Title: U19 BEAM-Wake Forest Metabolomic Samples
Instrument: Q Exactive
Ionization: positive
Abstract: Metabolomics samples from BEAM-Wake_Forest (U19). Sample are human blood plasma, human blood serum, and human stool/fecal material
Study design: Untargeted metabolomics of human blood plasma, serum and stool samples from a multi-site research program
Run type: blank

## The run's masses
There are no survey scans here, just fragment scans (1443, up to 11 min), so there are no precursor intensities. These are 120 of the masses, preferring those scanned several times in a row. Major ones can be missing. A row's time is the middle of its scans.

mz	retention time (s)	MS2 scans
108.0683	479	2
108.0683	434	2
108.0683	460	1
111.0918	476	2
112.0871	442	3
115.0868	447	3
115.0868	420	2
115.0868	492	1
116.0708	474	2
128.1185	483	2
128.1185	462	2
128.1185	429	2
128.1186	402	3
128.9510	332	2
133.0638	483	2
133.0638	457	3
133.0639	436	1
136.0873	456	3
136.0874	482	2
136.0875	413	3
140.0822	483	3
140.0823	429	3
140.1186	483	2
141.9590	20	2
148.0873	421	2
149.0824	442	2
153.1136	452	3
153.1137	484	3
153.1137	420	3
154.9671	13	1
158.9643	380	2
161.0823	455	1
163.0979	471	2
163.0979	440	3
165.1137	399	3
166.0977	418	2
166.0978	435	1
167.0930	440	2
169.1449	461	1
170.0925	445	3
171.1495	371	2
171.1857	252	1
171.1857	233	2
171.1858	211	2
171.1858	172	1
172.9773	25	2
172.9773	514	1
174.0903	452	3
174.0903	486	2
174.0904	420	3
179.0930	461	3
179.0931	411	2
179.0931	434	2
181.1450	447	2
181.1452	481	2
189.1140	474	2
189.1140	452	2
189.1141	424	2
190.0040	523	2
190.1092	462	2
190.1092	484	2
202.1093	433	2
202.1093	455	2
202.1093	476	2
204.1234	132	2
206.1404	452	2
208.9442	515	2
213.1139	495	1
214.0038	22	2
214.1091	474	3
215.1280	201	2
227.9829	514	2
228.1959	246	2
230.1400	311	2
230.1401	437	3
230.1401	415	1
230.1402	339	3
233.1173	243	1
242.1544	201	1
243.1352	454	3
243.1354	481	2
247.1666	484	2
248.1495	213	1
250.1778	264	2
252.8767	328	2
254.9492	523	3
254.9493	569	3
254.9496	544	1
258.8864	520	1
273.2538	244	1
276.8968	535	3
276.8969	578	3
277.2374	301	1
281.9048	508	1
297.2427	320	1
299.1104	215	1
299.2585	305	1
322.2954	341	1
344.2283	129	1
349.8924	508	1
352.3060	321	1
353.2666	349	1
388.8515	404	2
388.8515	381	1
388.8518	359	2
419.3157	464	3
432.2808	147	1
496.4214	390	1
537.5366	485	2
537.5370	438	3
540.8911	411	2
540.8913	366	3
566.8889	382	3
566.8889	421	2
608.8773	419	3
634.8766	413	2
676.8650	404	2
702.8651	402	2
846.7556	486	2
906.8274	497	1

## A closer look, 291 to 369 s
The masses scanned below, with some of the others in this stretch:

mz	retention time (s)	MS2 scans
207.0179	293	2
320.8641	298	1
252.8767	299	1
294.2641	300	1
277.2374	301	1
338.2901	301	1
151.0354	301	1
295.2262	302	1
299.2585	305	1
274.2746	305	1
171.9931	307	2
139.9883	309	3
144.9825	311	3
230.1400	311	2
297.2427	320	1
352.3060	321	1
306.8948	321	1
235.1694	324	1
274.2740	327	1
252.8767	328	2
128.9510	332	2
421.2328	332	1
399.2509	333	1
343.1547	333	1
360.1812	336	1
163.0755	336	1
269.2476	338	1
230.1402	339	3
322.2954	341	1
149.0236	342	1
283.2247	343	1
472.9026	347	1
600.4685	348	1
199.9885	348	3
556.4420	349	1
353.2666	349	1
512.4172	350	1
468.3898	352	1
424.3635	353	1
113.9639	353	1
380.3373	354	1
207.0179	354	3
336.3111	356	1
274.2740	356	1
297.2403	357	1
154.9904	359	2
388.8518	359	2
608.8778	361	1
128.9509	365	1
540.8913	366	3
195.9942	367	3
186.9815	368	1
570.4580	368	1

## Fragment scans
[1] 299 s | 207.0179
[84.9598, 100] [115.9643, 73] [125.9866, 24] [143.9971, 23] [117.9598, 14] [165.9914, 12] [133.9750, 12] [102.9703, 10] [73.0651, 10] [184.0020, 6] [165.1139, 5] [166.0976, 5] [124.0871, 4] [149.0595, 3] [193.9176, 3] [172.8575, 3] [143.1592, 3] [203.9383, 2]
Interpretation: Likely inorganic or metal-containing ion. Estimated probability 0.80.

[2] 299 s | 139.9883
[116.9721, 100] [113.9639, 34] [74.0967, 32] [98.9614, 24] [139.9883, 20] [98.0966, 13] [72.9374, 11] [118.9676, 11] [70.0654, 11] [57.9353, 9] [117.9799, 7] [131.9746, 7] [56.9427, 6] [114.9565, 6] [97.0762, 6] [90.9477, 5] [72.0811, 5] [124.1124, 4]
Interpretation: Likely inorganic or metal-containing ion. Estimated probability 0.80.

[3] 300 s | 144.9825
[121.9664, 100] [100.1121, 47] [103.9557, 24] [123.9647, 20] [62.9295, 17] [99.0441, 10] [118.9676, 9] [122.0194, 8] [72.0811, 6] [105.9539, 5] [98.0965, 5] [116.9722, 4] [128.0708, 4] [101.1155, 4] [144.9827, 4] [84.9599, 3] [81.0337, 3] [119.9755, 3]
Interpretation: Likely inorganic or metal-containing ion. A better scan would help confirm this. Estimated probability 0.78.

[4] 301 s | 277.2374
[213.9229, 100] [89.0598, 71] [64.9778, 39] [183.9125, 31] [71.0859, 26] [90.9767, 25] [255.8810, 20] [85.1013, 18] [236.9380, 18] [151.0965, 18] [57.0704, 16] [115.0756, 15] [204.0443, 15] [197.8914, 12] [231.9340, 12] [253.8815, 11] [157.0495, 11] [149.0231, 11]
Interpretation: Composition C15H33O4+; not identified further. Much of the strong signal is not assigned to this ion.

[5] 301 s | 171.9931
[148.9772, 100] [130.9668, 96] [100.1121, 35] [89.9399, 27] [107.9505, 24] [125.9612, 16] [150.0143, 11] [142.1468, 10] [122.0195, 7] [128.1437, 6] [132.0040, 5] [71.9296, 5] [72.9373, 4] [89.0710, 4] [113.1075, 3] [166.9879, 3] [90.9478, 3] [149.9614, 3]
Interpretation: Likely inorganic or metal-containing ion. Estimated probability 0.80.

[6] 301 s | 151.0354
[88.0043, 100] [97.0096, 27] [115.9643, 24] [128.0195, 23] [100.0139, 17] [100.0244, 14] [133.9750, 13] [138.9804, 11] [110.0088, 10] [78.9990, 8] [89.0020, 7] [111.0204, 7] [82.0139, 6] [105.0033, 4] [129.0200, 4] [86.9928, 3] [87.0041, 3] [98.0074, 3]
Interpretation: Probably not a sample metabolite as such: magnesium adduct ion, MgC5H7N2O2+. A better scan would help confirm this. Estimated probability 0.77.

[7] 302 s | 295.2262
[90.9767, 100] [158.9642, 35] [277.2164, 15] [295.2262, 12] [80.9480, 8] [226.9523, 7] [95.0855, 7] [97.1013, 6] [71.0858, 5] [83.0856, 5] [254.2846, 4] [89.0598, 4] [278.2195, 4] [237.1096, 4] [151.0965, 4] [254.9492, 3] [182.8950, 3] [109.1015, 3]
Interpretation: C18H31O3+; most likely C18H30O3 as [M+H]+. No structure assigned. Much of the strong signal is not assigned to this ion.

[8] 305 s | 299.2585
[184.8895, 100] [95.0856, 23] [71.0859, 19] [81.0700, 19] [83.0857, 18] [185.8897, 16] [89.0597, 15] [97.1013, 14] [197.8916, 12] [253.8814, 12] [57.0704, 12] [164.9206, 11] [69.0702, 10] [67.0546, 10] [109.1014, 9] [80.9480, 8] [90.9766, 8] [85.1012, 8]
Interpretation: Composition C18H35O3+; not identified further. Much of the strong signal is not assigned to this ion.

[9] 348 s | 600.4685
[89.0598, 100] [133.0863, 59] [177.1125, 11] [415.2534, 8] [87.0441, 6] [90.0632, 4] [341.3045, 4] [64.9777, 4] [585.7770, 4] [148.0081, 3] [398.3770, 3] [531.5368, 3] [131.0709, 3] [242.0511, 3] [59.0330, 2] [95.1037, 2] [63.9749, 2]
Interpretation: [M+NH4]+ of C30H62O10; probably Polidocanol, CCCCCCCCCCCCOCCOCCOCCOCCOCCOCCOCCOCCOCCO or a near isomer. Estimated probability 0.86. Class: Organooxygen compounds.
Peak formulas, by exact mass:
  415.2534 C18H39O10+
  177.1125 C8H17O4+
  133.0863 C6H13O3+
  89.0598 C4H9O2+
  87.0441 C4H7O2+

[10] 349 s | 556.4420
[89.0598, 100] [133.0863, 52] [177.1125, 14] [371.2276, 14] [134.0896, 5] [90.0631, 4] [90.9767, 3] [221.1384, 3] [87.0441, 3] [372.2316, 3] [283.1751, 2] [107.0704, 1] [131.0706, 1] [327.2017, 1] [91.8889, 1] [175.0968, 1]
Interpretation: [M+NH4]+ of C28H58O9; probably Octaethylene glycol monododecyl ether, CCCCCCCCCCCCOCCOCCOCCOCCOCCOCCOCCOCCO or a near isomer. Estimated probability 0.74. Class: Organooxygen compounds.
Peak formulas, by exact mass:
  371.2276 C16H35O9+
  177.1125 C8H17O4+
  133.0863 C6H13O3+
  89.0598 C4H9O2+

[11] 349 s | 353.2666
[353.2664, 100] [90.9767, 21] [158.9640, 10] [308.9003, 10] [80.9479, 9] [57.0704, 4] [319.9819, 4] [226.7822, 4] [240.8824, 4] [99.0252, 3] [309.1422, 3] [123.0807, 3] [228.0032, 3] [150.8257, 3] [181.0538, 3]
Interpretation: Composition C19H38NaO4+; not identified further. Another ion of the same compound would help confirm this.

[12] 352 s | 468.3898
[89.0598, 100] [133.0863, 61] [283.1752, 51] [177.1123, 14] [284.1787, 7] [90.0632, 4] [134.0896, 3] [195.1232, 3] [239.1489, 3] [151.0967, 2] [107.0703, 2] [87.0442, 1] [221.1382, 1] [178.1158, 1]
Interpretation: C24H54NO7+; most likely C24H50O7 as [M+NH4]+. No structure assigned. Estimated probability 0.84. Class: Organooxygen compounds.
Peak formulas, by exact mass:
  283.1752 C12H27O7+
Possible structures for C24H50O7 [M+NH4]+ (probability):
  Hexaethylene glycol monododecyl ether, CCCCCCCCCCCCOCCOCCOCCOCCOCCOCCO, p=38%
  CCCCCCCCCCC(C)OCCOCCOCCOCCOCCOCCO (in silico), p=5%
  other, p=57%

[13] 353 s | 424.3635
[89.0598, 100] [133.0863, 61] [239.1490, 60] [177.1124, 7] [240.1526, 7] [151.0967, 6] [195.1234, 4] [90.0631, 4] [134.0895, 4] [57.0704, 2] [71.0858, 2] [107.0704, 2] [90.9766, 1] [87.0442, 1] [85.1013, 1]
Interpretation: [M+NH4]+ of C22H46O6; probably Laureth-5, CCCCCCCCCCCCOCCOCCOCCOCCOCCO or a near isomer. Estimated probability 0.78.
Peak formulas, by exact mass:
  239.1490 C10H23O6+
  151.0967 C6H15O4+
Possible structures for C22H46O6 [M+NH4]+ (probability):
  Laureth-5, CCCCCCCCCCCCOCCOCCOCCOCCOCCO, p=49%
  CCCCCCCCCCC(C)OCCOCCOCCOCCOCCO, p=17%
  CCCCCCCCCC(CC)OCCOCCOCCOCCOCCO, p=9%
  CCCCCCCC(CCCC)OCCOCCOCCOCCOCCO, p=4%
  other, p=21%

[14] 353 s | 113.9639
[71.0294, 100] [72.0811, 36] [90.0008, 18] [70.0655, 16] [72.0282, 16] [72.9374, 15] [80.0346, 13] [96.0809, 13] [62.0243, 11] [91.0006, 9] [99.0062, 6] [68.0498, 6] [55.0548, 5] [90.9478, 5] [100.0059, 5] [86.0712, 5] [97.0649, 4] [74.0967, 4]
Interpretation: Unknown.

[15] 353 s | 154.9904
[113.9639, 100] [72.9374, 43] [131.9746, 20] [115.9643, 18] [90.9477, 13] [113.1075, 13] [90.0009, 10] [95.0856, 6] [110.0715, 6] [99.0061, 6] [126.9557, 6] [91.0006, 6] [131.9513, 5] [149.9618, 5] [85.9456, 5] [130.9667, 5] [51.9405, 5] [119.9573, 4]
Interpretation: Likely inorganic or metal-containing ion. Estimated probability 0.80.

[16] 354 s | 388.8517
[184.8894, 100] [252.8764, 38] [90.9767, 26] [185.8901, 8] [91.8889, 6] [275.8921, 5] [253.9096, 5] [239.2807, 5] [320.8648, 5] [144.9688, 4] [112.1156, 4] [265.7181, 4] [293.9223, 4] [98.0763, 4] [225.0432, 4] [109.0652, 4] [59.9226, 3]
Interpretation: Likely inorganic or metal-containing ion. Estimated probability 0.80.

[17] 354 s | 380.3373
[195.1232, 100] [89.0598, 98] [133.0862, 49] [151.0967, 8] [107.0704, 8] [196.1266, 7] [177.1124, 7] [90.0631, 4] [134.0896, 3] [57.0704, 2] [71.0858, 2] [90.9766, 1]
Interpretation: Tentatively 3,6,9,12-Tetraoxatetracosan-1-ol, CCCCCCCCCCCCOCCOCCOCCOCCO or a related isomer (C20H42O5, [M+NH4]+). Estimated probability 0.69. Class: Organooxygen compounds.
Peak formulas, by exact mass:
  195.1232 C8H19O5+
  151.0967 C6H15O4+
  107.0704 C4H11O3+

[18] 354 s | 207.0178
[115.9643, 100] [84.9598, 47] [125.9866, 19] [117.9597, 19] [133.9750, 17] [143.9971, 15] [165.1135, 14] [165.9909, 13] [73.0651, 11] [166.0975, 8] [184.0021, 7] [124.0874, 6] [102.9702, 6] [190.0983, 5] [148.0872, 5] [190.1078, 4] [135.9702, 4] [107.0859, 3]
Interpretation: Likely inorganic or metal-containing ion. Estimated probability 0.80.

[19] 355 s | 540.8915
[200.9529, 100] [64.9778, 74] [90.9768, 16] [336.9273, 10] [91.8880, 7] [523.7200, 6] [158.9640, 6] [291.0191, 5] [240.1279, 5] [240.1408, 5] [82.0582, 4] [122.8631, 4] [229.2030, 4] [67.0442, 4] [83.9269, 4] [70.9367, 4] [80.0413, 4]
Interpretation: Likely inorganic or metal-containing ion. Estimated probability 0.80.

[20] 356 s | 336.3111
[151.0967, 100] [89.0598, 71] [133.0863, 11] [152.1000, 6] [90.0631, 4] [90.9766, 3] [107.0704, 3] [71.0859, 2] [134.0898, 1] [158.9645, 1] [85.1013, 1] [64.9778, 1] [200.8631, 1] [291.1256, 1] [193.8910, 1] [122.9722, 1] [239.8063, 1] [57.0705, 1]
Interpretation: [M+NH4]+ of C18H38O4; probably Triethylene Glycol Monododecyl Ether, CCCCCCCCCCCCOCCOCCOCCO or a near isomer. Estimated probability 0.78.
Peak formulas, by exact mass:
  151.0967 C6H15O4+

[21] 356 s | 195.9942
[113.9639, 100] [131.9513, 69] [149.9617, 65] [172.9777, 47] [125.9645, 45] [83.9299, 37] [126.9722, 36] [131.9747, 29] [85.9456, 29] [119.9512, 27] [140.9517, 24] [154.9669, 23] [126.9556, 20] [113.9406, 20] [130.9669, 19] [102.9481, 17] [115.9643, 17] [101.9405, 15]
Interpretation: Likely inorganic or metal-containing ion. Estimated probability 0.80.

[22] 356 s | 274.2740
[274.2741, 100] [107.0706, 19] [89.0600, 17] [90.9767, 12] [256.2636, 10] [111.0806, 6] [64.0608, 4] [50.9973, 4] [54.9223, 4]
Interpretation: Composition C16H36NO2+; not identified further. A better scan would help confirm this.

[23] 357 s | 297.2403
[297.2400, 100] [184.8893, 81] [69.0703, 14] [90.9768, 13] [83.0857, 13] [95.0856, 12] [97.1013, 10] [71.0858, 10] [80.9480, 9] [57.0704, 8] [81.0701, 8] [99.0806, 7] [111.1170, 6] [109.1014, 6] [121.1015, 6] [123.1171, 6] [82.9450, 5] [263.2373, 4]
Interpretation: Composition C16H34NaO3+; not identified further. Another ion of the same compound would help confirm this.

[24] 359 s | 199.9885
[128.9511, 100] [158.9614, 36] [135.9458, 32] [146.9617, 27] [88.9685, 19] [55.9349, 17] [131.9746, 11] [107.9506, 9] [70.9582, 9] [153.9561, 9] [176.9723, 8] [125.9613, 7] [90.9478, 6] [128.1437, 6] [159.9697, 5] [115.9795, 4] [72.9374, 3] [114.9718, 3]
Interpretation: Likely inorganic or metal-containing ion. Estimated probability 0.80.

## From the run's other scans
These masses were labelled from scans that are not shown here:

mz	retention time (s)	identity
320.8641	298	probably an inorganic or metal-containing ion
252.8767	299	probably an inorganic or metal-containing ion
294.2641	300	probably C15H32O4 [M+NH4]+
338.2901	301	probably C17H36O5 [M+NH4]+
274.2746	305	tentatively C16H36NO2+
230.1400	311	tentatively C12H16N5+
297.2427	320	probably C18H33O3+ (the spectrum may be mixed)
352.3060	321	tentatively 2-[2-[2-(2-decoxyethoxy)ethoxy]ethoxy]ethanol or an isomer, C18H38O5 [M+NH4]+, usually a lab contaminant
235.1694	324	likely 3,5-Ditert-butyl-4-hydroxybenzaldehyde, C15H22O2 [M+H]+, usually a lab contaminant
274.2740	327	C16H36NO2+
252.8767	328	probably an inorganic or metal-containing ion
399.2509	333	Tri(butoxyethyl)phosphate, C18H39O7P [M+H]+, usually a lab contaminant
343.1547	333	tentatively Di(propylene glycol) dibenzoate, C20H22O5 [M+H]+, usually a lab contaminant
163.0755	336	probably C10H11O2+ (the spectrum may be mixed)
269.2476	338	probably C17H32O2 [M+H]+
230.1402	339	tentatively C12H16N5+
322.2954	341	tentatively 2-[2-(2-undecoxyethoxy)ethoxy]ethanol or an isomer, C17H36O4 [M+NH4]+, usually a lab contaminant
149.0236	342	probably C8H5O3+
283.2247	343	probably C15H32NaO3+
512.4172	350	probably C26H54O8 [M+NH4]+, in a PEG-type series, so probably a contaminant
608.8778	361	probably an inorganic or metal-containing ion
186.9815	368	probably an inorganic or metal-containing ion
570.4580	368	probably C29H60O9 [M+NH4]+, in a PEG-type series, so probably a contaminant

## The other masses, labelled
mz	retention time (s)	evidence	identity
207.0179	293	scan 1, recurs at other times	probably an inorganic or metal-containing ion (perhaps background, or a peak's tail)
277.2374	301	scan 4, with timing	probably [M+H]+ of the molecule that gives 294.2641 (C15H32O4)
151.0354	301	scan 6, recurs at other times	probably a magnesium adduct ion (perhaps background, or a peak's tail)
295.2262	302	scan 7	probably C18H30O3 [M+H]+ (the spectrum may be mixed)
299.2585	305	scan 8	probably C18H35O3+ (the spectrum may be mixed)
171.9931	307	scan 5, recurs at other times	probably an inorganic or metal-containing ion (perhaps background, or a peak's tail)
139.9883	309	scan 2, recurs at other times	probably an inorganic or metal-containing ion (perhaps background, or a peak's tail)
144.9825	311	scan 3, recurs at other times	probably an inorganic or metal-containing ion (perhaps background, or a peak's tail)
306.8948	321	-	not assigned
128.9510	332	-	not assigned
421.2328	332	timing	probably [M+Na]+ of the molecule that gives 399.2509 (Tri(butoxyethyl)phosphate), usually a lab contaminant
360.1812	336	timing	probably [M+NH4]+ of the molecule that gives 343.1547 (tentatively Di(propylene glycol) dibenzoate), usually a lab contaminant
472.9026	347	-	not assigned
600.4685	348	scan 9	likely Polidocanol or an isomer, C30H62O10 [M+NH4]+, usually a lab contaminant
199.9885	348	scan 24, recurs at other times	probably an inorganic or metal-containing ion (perhaps background, or a peak's tail)
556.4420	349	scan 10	likely Octaethylene glycol monododecyl ether or an isomer, C28H58O9 [M+NH4]+, usually a lab contaminant
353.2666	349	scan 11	probably C19H38NaO4+
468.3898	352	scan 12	probably C24H50O7 [M+NH4]+, in a PEG-type series, so probably a contaminant
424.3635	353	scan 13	likely Laureth-5 or an isomer, C22H46O6 [M+NH4]+, usually a lab contaminant
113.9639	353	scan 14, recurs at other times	not assigned (perhaps background, or a peak's tail)
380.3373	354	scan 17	tentatively 3,6,9,12-Tetraoxatetracosan-1-ol or an isomer, C20H42O5 [M+NH4]+, usually a lab contaminant
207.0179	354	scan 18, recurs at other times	probably an inorganic or metal-containing ion (perhaps background, or a peak's tail)
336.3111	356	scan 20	likely Triethylene Glycol Monododecyl Ether or an isomer, C18H38O4 [M+NH4]+, usually a lab contaminant
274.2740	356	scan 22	probably C16H36NO2+
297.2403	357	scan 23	probably C16H34NaO3+
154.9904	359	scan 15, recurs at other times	probably an inorganic or metal-containing ion (perhaps background, or a peak's tail)
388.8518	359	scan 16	probably an inorganic or metal-containing ion
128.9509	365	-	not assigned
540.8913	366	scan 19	probably an inorganic or metal-containing ion
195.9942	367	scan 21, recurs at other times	probably an inorganic or metal-containing ion (perhaps background, or a peak's tail)

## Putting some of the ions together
- At 300 s, 2 masses probably come from one molecule, C15H32O4: 294.2641 [M+NH4]+ and 277.2374 [M+H]+.
- At 333 s, 2 masses probably come from one molecule, Tri(butoxyethyl)phosphate (C18H39O7P), usually a lab contaminant: 399.2509 [M+H]+ and 421.2328 [M+Na]+.
- At 333 s, 2 masses probably come from one molecule, tentatively Di(propylene glycol) dibenzoate (C20H22O5), usually a lab contaminant: 343.1547 [M+H]+ and 360.1812 [M+NH4]+.